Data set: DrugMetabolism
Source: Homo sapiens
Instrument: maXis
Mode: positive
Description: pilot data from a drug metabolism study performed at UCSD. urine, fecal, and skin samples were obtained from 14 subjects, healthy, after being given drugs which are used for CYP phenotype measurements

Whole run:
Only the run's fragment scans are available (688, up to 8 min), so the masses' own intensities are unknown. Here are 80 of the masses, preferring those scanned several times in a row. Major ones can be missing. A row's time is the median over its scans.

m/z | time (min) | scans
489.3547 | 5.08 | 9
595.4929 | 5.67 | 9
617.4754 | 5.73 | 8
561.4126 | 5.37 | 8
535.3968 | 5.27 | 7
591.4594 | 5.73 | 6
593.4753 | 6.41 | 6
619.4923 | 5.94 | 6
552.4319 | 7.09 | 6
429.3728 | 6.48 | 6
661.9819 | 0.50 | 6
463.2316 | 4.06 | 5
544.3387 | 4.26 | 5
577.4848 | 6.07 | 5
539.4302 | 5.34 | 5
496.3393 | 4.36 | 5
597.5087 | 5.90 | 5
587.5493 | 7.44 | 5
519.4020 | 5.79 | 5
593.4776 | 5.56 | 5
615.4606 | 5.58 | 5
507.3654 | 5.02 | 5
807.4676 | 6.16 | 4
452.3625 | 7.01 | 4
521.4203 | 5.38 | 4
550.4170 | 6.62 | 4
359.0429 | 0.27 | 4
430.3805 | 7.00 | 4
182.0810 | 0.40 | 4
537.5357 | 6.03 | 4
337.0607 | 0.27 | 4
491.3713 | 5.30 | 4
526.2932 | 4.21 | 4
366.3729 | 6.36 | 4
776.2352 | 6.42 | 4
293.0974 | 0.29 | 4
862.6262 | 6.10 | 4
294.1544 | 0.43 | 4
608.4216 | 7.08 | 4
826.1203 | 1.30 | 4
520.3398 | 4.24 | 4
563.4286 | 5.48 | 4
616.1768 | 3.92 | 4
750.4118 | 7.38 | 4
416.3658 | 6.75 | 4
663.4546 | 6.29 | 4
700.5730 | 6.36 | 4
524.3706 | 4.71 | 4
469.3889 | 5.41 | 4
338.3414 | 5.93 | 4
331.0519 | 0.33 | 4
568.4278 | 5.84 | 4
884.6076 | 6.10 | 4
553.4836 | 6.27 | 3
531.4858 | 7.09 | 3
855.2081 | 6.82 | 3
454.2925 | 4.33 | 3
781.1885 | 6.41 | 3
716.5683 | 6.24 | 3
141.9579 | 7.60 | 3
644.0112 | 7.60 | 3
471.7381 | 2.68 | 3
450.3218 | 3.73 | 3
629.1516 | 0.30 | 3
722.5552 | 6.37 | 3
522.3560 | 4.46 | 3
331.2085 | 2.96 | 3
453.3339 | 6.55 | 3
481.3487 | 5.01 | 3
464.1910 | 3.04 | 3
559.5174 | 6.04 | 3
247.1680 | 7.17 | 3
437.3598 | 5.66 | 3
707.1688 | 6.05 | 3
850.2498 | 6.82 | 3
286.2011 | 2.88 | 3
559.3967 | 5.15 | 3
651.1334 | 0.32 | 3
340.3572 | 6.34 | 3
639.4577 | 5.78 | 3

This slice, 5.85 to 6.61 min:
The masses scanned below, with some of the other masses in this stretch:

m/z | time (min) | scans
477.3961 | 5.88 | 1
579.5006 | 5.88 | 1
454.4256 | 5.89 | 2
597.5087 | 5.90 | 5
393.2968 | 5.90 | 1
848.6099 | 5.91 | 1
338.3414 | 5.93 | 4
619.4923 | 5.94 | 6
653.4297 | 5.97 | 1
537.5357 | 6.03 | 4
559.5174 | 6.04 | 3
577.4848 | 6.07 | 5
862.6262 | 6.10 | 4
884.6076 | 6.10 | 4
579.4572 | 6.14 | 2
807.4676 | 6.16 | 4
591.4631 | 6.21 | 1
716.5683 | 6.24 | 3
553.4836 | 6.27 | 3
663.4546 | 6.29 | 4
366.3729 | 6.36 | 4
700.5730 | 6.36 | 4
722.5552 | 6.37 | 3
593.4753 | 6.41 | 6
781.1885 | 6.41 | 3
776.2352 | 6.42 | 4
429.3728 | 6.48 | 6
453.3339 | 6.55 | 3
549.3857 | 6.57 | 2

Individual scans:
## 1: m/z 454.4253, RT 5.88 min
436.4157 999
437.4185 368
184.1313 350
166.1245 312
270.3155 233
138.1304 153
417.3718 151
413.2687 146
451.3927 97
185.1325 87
Ion formula C28H56NO3+; adduct and structure open. Estimated probability 0.95.
Peak formulas, by exact mass: 184.1313: C10H18NO2+ | 270.3155: C18H40N+ loss of C10H16O3 | 436.4157: C28H54NO2+ loss of H2O

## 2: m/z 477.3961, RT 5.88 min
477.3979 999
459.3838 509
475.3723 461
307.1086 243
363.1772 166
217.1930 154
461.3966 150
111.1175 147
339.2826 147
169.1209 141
Precursor loses H2O to 459.3838. By mass alone: 111.1175 C8H15+.

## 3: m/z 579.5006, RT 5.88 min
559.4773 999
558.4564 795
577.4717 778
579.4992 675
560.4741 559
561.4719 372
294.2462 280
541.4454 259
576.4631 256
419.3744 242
Best ion formula, uncertain: C36H67O5+. This scan alone may not settle the call. Some main peaks are unassigned, so the spectrum may be mixed.

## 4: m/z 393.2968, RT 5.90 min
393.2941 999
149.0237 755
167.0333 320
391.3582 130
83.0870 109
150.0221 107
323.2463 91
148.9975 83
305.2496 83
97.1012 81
Best ion formula, uncertain: C22H42NaO4+. This scan alone may not settle the call.

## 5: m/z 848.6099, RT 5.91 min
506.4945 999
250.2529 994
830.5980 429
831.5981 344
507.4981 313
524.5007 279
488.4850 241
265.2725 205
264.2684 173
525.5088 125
Likely formula C45H85NO13 ([M+H]+, ion C45H86NO13+). Estimated probability 0.97. Class: Sphingolipids.
Peak formulas, by exact mass: 250.2529: C17H32N+ | 264.2684: C18H34N+ | 488.4850: C33H62NO+ | 506.4945: C33H64NO2+ | 524.5007: C33H66NO3+ | 830.5980: C45H84NO12+ loss of H2O

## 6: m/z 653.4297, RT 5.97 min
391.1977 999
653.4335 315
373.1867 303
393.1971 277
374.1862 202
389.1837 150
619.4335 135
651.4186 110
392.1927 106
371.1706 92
Candidate ion formulas, none certain: C33H67O8P2+, score 0.14.

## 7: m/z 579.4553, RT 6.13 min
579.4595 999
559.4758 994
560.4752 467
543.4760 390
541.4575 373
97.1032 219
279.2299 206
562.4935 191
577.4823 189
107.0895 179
Precursor loses HCl to 543.4760.

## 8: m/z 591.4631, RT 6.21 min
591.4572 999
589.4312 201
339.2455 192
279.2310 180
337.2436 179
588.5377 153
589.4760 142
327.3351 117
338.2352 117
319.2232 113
Best ion formula, uncertain: C36H63O6+. This scan alone may not settle the call.

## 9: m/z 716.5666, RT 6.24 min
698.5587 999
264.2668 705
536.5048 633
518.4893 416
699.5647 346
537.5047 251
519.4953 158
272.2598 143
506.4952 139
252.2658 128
Likely the lipid HexCer 34:1;O3 (C40H77NO9, [M+H]+). Estimated probability 0.88.
Peak formulas, by exact mass: 252.2658: C17H34N+ | 264.2668: C18H34N+ | 272.2598: C16H34NO2+ | 506.4952: C33H64NO2+ | 518.4893: C34H64NO2+ loss of C6H14O7 | 536.5048: C34H66NO3+ loss of C6H12O6 | 537.5047: C38H65O+ | 698.5587: C40H76NO8+ loss of H2O

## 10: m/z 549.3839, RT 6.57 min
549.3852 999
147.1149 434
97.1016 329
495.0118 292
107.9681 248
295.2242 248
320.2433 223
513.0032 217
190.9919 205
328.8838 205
By mass alone: 97.1016 C7H13+.

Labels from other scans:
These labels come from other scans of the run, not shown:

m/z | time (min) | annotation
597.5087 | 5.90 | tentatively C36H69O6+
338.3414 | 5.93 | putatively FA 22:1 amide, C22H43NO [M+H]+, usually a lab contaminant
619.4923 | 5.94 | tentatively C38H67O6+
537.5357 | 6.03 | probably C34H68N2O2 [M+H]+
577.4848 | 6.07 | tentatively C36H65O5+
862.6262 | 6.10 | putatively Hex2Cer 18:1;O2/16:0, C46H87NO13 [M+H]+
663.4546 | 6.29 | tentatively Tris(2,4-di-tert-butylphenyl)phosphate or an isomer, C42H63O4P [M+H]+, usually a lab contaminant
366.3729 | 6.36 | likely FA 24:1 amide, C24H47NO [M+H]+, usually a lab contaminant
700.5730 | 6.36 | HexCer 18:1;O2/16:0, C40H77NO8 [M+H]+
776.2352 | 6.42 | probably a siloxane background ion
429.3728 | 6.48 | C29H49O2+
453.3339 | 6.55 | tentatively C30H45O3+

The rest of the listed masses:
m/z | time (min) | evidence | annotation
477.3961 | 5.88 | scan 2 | unassigned
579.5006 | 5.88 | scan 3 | tentatively C36H67O5+ (the spectrum may be mixed)
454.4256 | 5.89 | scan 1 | C28H56NO3+
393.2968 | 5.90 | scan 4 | tentatively C22H42NaO4+
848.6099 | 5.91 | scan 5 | probably C45H85NO13 [M+H]+
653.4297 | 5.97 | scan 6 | unassigned
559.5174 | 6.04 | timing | probably [M+Na]+ of the molecule that gives 537.5357 (C34H68N2O2)
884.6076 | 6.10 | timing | probably [M+Na]+ of the molecule that gives 862.6262 (putatively Hex2Cer 18:1;O2/16:0)
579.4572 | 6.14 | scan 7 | unassigned
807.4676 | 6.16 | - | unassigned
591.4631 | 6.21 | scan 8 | tentatively C36H63O6+
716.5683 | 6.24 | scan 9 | likely HexCer 34:1;O3, C40H77NO9 [M+H]+
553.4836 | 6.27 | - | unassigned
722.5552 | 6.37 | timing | probably [M+Na]+ of the molecule that gives 700.5730 (HexCer 18:1;O2/16:0)
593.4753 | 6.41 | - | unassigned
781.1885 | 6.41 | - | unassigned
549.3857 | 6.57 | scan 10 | unassigned

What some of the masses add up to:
- At 6.03 min, 2 masses probably come from one molecule, C34H68N2O2: 537.5357 [M+H]+ and 559.5174 [M+Na]+.
- At 6.10 min, 2 masses probably come from one molecule, putatively Hex2Cer 18:1;O2/16:0 (C46H87NO13): 862.6262 [M+H]+ and 884.6076 [M+Na]+.
- At 6.36 min, 2 masses probably come from one molecule, HexCer 18:1;O2/16:0 (C40H77NO8): 700.5730 [M+H]+ and 722.5552 [M+Na]+.